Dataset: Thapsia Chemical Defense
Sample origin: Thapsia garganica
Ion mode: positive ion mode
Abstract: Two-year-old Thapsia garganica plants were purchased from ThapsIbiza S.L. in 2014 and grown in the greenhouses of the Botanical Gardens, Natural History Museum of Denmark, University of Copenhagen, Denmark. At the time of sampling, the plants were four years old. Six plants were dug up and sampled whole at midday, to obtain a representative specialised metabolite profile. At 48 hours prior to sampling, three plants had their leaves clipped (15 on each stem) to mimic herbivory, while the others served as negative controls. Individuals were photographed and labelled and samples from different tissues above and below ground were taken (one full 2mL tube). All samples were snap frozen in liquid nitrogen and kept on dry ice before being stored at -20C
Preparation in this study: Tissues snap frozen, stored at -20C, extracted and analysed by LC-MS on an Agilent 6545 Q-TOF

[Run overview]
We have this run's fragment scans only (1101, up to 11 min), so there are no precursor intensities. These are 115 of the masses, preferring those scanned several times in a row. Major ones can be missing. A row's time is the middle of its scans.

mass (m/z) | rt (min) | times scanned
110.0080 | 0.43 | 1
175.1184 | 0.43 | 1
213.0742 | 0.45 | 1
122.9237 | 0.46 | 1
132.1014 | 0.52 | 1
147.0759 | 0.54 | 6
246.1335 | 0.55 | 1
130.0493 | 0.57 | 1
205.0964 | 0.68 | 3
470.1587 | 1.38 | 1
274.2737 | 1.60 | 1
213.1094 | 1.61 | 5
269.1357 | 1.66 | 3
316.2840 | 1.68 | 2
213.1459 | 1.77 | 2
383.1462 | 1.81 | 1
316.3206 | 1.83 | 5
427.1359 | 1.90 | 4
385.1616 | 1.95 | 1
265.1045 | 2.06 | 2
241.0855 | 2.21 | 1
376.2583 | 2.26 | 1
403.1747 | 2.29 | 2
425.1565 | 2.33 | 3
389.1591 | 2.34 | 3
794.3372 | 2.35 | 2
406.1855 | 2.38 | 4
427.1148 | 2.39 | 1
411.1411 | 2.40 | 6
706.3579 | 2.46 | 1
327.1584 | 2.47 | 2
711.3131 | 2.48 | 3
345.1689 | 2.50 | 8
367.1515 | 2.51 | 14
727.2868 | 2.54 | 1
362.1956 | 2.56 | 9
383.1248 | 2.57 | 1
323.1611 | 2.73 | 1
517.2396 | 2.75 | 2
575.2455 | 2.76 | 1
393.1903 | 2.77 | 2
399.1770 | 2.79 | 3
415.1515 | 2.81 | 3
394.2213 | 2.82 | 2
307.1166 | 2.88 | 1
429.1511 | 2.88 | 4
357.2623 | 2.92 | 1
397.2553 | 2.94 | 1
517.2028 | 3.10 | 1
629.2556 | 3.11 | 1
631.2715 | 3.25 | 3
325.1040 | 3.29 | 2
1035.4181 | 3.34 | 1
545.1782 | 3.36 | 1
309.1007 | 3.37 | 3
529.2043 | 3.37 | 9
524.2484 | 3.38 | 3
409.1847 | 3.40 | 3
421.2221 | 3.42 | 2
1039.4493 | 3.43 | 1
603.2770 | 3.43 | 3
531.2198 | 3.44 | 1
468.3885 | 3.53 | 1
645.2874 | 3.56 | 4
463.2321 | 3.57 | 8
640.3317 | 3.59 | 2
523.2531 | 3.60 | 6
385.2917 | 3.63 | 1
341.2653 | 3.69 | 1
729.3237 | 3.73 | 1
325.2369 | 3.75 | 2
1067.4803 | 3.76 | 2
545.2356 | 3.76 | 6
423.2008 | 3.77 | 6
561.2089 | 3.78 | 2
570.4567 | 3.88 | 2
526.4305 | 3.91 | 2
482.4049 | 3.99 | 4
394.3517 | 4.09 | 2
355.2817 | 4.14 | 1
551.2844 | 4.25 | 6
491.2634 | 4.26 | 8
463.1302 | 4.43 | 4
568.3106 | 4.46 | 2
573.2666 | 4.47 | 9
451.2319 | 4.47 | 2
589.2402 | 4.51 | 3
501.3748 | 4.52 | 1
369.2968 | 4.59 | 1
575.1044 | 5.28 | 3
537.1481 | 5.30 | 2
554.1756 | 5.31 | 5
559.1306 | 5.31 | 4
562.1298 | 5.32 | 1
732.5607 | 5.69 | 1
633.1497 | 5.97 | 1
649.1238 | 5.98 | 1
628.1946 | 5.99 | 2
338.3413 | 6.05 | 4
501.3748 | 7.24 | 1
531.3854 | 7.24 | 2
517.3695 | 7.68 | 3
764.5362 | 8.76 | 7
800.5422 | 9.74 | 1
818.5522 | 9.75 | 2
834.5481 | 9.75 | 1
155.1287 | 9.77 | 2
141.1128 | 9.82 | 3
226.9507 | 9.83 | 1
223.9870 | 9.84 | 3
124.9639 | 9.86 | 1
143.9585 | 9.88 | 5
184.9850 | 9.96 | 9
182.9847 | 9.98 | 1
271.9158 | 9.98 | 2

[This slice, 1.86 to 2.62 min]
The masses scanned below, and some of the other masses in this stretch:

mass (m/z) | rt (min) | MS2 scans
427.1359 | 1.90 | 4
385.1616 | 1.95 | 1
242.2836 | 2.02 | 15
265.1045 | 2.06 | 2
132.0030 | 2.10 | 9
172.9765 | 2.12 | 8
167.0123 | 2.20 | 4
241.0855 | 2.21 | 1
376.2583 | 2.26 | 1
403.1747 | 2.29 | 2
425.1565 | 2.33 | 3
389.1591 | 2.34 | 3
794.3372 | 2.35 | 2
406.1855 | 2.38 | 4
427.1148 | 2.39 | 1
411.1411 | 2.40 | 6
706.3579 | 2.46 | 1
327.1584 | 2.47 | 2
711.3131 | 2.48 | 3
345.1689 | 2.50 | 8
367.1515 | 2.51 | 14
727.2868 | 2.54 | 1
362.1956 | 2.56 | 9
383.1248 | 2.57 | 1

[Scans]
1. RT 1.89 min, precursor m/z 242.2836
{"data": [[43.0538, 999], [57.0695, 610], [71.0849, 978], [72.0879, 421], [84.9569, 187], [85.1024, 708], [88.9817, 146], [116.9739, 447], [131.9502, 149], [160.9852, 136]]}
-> Composition C16H36N+; not identified further. Likely class: Organonitrogen compounds. This scan alone may not settle the call.
Assigned peaks: m/z 71.0849 C5H11+; m/z 57.0695 C4H9+; m/z 43.0538 C3H7+

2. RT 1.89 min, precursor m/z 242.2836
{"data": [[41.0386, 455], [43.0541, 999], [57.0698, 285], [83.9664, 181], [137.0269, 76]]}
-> Composition C16H36N+; not identified further. Likely class: Organonitrogen compounds.
Assigned peaks: m/z 57.0698 C4H9+; m/z 43.0541 C3H7+; m/z 41.0386 C3H5+

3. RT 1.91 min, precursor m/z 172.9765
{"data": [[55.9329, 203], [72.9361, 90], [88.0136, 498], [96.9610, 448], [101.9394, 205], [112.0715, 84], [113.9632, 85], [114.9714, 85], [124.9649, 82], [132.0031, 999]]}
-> Reads as inorganic or metal-containing ion.

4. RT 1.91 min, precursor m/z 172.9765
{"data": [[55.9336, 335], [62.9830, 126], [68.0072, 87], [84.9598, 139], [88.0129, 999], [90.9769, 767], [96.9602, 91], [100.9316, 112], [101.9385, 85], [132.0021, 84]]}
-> Reads as inorganic or metal-containing ion.

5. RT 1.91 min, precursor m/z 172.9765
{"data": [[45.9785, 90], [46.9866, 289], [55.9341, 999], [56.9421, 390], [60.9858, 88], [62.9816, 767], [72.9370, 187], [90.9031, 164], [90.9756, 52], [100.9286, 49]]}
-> Reads as inorganic or metal-containing ion.

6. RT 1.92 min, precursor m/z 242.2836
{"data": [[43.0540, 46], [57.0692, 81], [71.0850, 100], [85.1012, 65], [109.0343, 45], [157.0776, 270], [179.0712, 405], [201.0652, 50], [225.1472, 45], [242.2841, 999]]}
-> Best ion formula, uncertain: C16H36N+.

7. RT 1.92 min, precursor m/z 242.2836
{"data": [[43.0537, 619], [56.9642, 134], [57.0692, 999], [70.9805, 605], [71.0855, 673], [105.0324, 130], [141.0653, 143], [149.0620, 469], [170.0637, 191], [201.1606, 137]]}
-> Composition C16H36N+; not identified further. Much of the strong signal is not assigned to this ion.

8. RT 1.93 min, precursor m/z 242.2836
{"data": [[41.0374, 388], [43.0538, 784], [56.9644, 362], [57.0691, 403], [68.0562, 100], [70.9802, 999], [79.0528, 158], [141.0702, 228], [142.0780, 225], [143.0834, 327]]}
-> Composition C16H36N+; not identified further. This scan alone may not settle the call. Much of the strong signal is not assigned to this ion.

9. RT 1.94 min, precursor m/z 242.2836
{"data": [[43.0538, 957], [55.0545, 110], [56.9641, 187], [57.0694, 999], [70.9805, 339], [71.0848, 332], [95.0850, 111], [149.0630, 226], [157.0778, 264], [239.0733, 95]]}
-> Composition C16H36N+; not identified further. Likely class: Organonitrogen compounds.
Assigned peaks: m/z 71.0848 C5H11+; m/z 57.0694 C4H9+; m/z 55.0545 C4H7+; m/z 43.0538 C3H7+

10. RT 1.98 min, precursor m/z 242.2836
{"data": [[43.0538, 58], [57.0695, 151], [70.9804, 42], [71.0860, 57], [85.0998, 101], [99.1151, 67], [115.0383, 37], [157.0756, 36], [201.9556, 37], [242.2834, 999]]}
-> Composition C16H36N+; not identified further. Likely class: Organonitrogen compounds.
Assigned peaks: m/z 242.2834 C16H36N+ (precursor); m/z 85.0998 C6H13+; m/z 71.0860 C5H11+; m/z 57.0695 C4H9+; m/z 43.0538 C3H7+

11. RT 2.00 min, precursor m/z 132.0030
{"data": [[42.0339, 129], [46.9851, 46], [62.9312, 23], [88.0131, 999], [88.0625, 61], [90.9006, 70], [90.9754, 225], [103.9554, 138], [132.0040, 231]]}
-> Reads as salt cluster ion (C3H4NO2Na2+). This scan alone may not settle the call.

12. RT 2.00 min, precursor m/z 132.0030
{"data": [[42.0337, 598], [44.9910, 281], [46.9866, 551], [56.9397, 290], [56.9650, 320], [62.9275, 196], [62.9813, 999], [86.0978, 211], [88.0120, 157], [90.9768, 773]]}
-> Reads as inorganic or metal-containing ion.

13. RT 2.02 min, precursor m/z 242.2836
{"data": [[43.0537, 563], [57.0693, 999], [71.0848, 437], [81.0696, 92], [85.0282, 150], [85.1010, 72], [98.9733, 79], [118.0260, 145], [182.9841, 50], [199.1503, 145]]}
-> Composition C16H36N+; not identified further. Likely class: Organonitrogen compounds.
Assigned peaks: m/z 85.1010 C6H13+; m/z 71.0848 C5H11+; m/z 57.0693 C4H9+; m/z 43.0537 C3H7+

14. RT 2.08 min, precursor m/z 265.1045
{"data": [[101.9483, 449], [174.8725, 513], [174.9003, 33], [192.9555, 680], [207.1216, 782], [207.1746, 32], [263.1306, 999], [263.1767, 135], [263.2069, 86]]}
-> Best ion formula, uncertain: C12H18NaO5+. This scan alone may not settle the call. Much of the strong signal is not assigned to this ion.

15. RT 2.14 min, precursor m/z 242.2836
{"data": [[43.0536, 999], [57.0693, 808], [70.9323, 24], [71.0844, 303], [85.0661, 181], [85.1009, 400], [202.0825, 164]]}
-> Composition C16H36N+; not identified further.
Assigned peaks: m/z 85.1009 C6H13+; m/z 71.0844 C5H11+; m/z 57.0693 C4H9+; m/z 43.0536 C3H7+

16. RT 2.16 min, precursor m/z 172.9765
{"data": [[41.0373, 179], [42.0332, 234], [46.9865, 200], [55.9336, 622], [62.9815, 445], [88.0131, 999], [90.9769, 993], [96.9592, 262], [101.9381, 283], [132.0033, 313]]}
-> Reads as inorganic or metal-containing ion.

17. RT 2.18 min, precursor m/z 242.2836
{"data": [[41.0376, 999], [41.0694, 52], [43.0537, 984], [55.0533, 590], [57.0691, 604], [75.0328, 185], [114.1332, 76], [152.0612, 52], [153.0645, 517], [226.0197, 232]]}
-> Composition C16H36N+; not identified further. Likely class: Organonitrogen compounds.
Assigned peaks: m/z 57.0691 C4H9+; m/z 55.0533 C4H7+; m/z 43.0537 C3H7+; m/z 41.0376 C3H5+

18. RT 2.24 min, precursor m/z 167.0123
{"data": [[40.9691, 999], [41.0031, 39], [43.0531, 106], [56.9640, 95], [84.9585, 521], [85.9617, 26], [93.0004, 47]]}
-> Reads as inorganic or metal-containing ion.

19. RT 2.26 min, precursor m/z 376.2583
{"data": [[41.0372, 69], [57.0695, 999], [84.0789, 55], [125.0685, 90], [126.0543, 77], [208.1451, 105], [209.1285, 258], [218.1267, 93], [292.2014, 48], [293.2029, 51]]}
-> [M+H]+ of C21H33N3O3, probably CC(C)(C)C(=O)Nc1cc(NC(=O)C(C)(C)C)cc(NC(=O)C(C)(C)C)c1. Likely class: Benzene and substituted derivatives.
Candidates for C21H33N3O3 [M+H]+, with the chance of each: CC(C)(C)C(=O)Nc1cc(NC(=O)C(C)(C)C)cc(NC(=O)C(C)(C)C)c1: 0.71; none of these: 0.29
Assigned peaks: m/z 292.2014 C16H26N3O2+ (piece *Nc1cc(NC(=O)C(C)(C)C)cc(NC(=O)C(C)(C)C)c1); m/z 218.1267 C12H16N3O+; m/z 209.1285 C11H17N2O2+; m/z 126.0543 C6H8NO2+; m/z 57.0695 C4H9+ (piece *C(C)(C)C)

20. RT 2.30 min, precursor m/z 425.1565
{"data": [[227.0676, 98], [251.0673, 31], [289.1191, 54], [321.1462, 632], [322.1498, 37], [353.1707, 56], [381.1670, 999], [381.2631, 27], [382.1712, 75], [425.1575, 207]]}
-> Best ion formula, uncertain: C22H26NaO7+. This scan alone may not settle the call.
Assigned peaks: m/z 425.1575 C22H26NaO7+ (precursor); m/z 381.1670 C21H26NaO5+ loss of CO2; m/z 353.1707 C20H26NaO4+ loss of C2O3; m/z 289.1191 C18H18NaO2+; m/z 227.0676 C12H12NaO3+

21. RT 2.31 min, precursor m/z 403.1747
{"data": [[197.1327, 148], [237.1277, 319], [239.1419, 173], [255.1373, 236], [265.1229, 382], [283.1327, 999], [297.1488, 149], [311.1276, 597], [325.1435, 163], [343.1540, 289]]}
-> Reads as calcium adduct ion (CaC15H36O7Cl+).

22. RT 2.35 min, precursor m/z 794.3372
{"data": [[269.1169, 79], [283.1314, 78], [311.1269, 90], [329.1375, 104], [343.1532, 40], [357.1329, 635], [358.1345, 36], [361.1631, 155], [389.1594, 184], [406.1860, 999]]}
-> Tentatively CCC(C)C(=O)OC1C(OC(C)=O)c2c(ccc3ccc(=O)oc23)OC1(C)C or a related isomer (C21H24O7, [2M+NH4]+). Another ion of the same compound would help confirm this.
Assigned peaks: m/z 406.1860 C21H28NO7+; m/z 389.1594 C21H25O7+; m/z 361.1631 C20H25O6+; m/z 357.1329 C20H21O6+; m/z 343.1532 C20H23O5+; m/z 329.1375 C19H21O5+; m/z 311.1269 C19H19O4+; m/z 283.1314 C18H19O3+; m/z 269.1169 C17H17O3+

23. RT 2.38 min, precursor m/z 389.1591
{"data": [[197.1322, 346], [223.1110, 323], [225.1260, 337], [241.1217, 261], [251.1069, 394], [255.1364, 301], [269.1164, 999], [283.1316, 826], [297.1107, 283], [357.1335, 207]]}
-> Comes out with scan 22, and together they fit one molecule, C21H24O7, as [2M+NH4]+ there and [M+H]+ here. Without that clue: Reads as calcium adduct ion (CaC18H27N3O4+).

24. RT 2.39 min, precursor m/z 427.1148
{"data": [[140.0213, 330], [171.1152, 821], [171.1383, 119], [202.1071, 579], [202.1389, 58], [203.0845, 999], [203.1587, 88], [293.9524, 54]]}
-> Elutes with scan 22, and the two masses fit one molecule, C21H24O7, as [2M+NH4]+ there and [M+K]+ here. The ion is then C21H24KO7+.
Assigned peaks: m/z 203.0845 C16H11+; m/z 171.1383 C10H19O2+; m/z 171.1152 C13H15+

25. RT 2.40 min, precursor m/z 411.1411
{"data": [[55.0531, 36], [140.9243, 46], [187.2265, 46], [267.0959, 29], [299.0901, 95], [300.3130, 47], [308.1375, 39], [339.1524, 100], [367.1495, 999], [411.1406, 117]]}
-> Comes out with scan 22, and together they fit one molecule, C21H24O7, as [2M+NH4]+ there and [M+Na]+ here. That would make the ion C21H24NaO7+.
Assigned peaks: m/z 411.1406 C21H24NaO7+ (precursor); m/z 367.1495 C20H24NaO5+ loss of CO2

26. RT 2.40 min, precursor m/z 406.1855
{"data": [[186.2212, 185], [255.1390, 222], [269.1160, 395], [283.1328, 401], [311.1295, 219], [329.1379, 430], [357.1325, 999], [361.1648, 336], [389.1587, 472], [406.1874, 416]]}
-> Appears at about the same time as scan 22, and the two masses fit one molecule, C21H24O7, as [2M+NH4]+ there and [M+NH4]+ here. That would make the ion C21H28NO7+.
Candidates for C21H24O7 [M+NH4]+, with the chance of each: Basiliolide B, C=CC1(C)CCC2C(C)(C(=O)OC)C3C=C4C=C(OC)OC(=O)C1C42OC3=O: 0.29; COC(=O)C1C2C3(CCC(OC(C)=O)C2(C)C(=O)O3)C2=CCC3CC21CC3=O: 0.13; none of these: 0.58
Assigned peaks: m/z 406.1874 C21H28NO7+ (precursor); m/z 389.1587 C21H25O7+ loss of NH3; m/z 361.1648 C20H25O6+ loss of CH3NO; m/z 357.1325 C20H21O6+; m/z 329.1379 C19H21O5+ loss of C2H7NO2; m/z 283.1328 C18H19O3+; m/z 269.1160 C17H17O3+; m/z 255.1390 C17H19O2+

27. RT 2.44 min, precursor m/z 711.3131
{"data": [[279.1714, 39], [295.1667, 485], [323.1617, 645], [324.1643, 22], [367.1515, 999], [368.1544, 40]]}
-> Best ion formula, uncertain: C40H48NaO10+.

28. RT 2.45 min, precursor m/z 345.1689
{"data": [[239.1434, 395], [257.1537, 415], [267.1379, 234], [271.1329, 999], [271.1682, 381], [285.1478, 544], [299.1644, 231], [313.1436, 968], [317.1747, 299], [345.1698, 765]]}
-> Best ion formula, uncertain: C20H25O5+.
Assigned peaks: m/z 345.1698 C20H25O5+ (precursor); m/z 317.1747 C19H25O4+ loss of CO; m/z 313.1436 C19H21O4+ loss of CH4O; m/z 299.1644 C19H23O3+ loss of CH2O2; m/z 285.1478 C18H21O3+ loss of C2H4O2; m/z 271.1682 C18H23O2+ loss of C2H2O3; m/z 271.1329 C17H19O3+ loss of C3H6O2; m/z 267.1379 C18H19O2+ loss of C2H6O3; m/z 257.1537 C17H21O2+ loss of C3H4O3; m/z 239.1434 C17H19O+

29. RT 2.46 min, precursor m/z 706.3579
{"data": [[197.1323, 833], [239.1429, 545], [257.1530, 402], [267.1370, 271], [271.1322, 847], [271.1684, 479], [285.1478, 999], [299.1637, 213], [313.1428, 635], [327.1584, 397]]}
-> Best ion formula, uncertain: C40H52NO10+. Another ion of the same compound would help confirm this.
Assigned peaks: m/z 327.1584 C20H23O4+; m/z 313.1428 C19H21O4+; m/z 299.1637 C19H23O3+; m/z 285.1478 C18H21O3+; m/z 271.1684 C18H23O2+; m/z 271.1322 C17H19O3+; m/z 267.1370 C18H19O2+; m/z 257.1530 C17H21O2+; m/z 239.1429 C17H19O+; m/z 197.1323 C15H17+

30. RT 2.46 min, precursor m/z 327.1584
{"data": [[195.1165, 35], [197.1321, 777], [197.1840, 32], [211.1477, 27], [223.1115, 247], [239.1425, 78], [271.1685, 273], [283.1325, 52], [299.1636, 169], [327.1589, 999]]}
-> Best ion formula, uncertain: C20H23O4+.
Assigned peaks: m/z 327.1589 C20H23O4+ (precursor); m/z 299.1636 C19H23O3+ loss of CO; m/z 283.1325 C18H19O3+ loss of C2H4O; m/z 271.1685 C18H23O2+ loss of C2O2; m/z 239.1425 C17H19O+ loss of C3H4O3; m/z 223.1115 C16H15O+; m/z 197.1321 C15H17+; m/z 195.1165 C15H15+

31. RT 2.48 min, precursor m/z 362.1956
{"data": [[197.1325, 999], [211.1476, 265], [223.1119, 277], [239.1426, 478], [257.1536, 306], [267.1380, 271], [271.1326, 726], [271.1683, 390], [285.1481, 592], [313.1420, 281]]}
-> Reads as calcium adduct ion (CaC16H34O6+).

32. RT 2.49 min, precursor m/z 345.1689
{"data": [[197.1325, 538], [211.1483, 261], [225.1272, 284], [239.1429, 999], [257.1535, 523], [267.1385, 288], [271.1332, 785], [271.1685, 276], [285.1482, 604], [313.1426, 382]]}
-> Best ion formula, uncertain: C20H25O5+.
Assigned peaks: m/z 313.1426 C19H21O4+ loss of CH4O; m/z 285.1482 C18H21O3+ loss of C2H4O2; m/z 271.1685 C18H23O2+ loss of C2H2O3; m/z 271.1332 C17H19O3+ loss of C3H6O2; m/z 267.1385 C18H19O2+ loss of C2H6O3; m/z 257.1535 C17H21O2+ loss of C3H4O3; m/z 239.1429 C17H19O+; m/z 225.1272 C16H17O+; m/z 211.1483 C16H19+; m/z 197.1325 C15H17+

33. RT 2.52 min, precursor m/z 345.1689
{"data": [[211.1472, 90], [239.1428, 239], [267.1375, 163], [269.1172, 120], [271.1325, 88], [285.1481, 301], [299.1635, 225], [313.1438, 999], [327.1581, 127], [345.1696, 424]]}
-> Best ion formula, uncertain: C20H25O5+.
Assigned peaks: m/z 345.1696 C20H25O5+ (precursor); m/z 327.1581 C20H23O4+ loss of H2O; m/z 313.1438 C19H21O4+ loss of CH4O; m/z 299.1635 C19H23O3+ loss of CH2O2; m/z 285.1481 C18H21O3+ loss of C2H4O2; m/z 271.1325 C17H19O3+ loss of C3H6O2; m/z 269.1172 C17H17O3+ loss of C3H8O2; m/z 267.1375 C18H19O2+ loss of C2H6O3; m/z 239.1428 C17H19O+; m/z 211.1472 C16H19+

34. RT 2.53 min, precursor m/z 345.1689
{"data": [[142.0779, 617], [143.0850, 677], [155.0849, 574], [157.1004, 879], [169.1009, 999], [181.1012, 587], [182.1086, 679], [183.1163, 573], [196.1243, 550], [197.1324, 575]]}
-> Reads as calcium adduct ion (CaC17H27N3O2+).

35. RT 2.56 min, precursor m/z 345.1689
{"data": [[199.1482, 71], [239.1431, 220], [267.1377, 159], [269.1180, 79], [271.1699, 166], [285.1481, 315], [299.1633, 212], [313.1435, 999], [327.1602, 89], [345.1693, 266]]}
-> Best ion formula, uncertain: C20H25O5+.
Assigned peaks: m/z 345.1693 C20H25O5+ (precursor); m/z 327.1602 C20H23O4+ loss of H2O; m/z 313.1435 C19H21O4+ loss of CH4O; m/z 299.1633 C19H23O3+ loss of CH2O2; m/z 285.1481 C18H21O3+ loss of C2H4O2; m/z 271.1699 C18H23O2+ loss of C2H2O3; m/z 269.1180 C17H17O3+ loss of C3H8O2; m/z 267.1377 C18H19O2+ loss of C2H6O3; m/z 239.1431 C17H19O+; m/z 199.1482 C15H19+

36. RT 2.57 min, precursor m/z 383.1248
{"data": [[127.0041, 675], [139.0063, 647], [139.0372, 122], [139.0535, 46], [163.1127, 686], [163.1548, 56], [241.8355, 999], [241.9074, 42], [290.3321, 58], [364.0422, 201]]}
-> Best ion formula, uncertain: C20H24KO5+. Another ion of the same compound would help confirm this. Much of the strong signal is not assigned to this ion.

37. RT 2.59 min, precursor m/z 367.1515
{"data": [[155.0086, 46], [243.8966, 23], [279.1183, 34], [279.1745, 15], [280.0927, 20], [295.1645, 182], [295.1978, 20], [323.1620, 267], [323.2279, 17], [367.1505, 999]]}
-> Best ion formula, uncertain: C20H24NaO5+. This scan alone may not settle the call.
Assigned peaks: m/z 367.1505 C20H24NaO5+ (precursor); m/z 323.1620 C19H24NaO3+ loss of CO2; m/z 295.1645 C18H24NaO2+ loss of C2O3; m/z 279.1183 C13H20NaO5+ loss of C7H4

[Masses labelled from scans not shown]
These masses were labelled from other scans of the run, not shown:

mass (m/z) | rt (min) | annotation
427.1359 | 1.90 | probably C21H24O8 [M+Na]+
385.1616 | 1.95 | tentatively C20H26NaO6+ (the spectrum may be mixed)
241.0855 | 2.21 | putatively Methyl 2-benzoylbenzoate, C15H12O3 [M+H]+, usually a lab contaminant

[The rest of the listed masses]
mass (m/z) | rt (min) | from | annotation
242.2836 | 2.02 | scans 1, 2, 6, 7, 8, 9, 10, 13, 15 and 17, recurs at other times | probably C16H36N+ (perhaps background, or a peak's tail)
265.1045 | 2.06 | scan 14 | tentatively C12H18NaO5+ (the spectrum may be mixed)
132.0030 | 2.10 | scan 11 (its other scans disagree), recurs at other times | probably a salt cluster ion (perhaps background, or a peak's tail)
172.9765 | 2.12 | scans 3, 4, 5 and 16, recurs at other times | probably an inorganic or metal-containing ion (perhaps background, or a peak's tail)
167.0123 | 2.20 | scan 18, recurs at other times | probably an inorganic or metal-containing ion (perhaps background, or a peak's tail)
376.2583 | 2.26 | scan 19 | likely CC(C)(C)C(=O)Nc1cc(NC(=O)C(C)(C)C)cc(NC(=O)C(C)(C)C)c1, C21H33N3O3 [M+H]+, usually a lab contaminant
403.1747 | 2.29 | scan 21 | probably a calcium adduct ion
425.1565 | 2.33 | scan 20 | tentatively C22H26NaO7+
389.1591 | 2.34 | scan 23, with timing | probably [M+H]+ of the molecule that gives 794.3372 (C21H24O7)
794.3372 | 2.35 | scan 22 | tentatively CCC(C)C(=O)OC1C(OC(C)=O)c2c(ccc3ccc(=O)oc23)OC1(C)C or an isomer, C21H24O7 [2M+NH4]+
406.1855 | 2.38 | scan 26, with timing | probably [M+NH4]+ of the molecule that gives 794.3372 (C21H24O7)
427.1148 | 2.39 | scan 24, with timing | probably [M+K]+ of the molecule that gives 794.3372 (C21H24O7)
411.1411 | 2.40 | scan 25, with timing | probably [M+Na]+ of the molecule that gives 794.3372 (C21H24O7)
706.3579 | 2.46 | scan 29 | tentatively C40H52NO10+
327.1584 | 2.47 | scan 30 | tentatively C20H23O4+
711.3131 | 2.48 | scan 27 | tentatively C40H48NaO10+
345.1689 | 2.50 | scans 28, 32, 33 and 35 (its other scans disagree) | tentatively C20H25O5+
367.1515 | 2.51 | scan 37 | tentatively C20H24NaO5+
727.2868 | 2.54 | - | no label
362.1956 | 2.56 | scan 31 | probably a calcium adduct ion
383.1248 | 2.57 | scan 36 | tentatively C20H24KO5+ (the spectrum may be mixed)

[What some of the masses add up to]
- At 2.35 min, 5 masses probably come from one molecule, tentatively CCC(C)C(=O)OC1C(OC(C)=O)c2c(ccc3ccc(=O)oc23)OC1(C)C or an isomer (C21H24O7): 794.3372 [2M+NH4]+, 389.1591 [M+H]+, 411.1411 [M+Na]+, 406.1855 [M+NH4]+ and 427.1148 [M+K]+.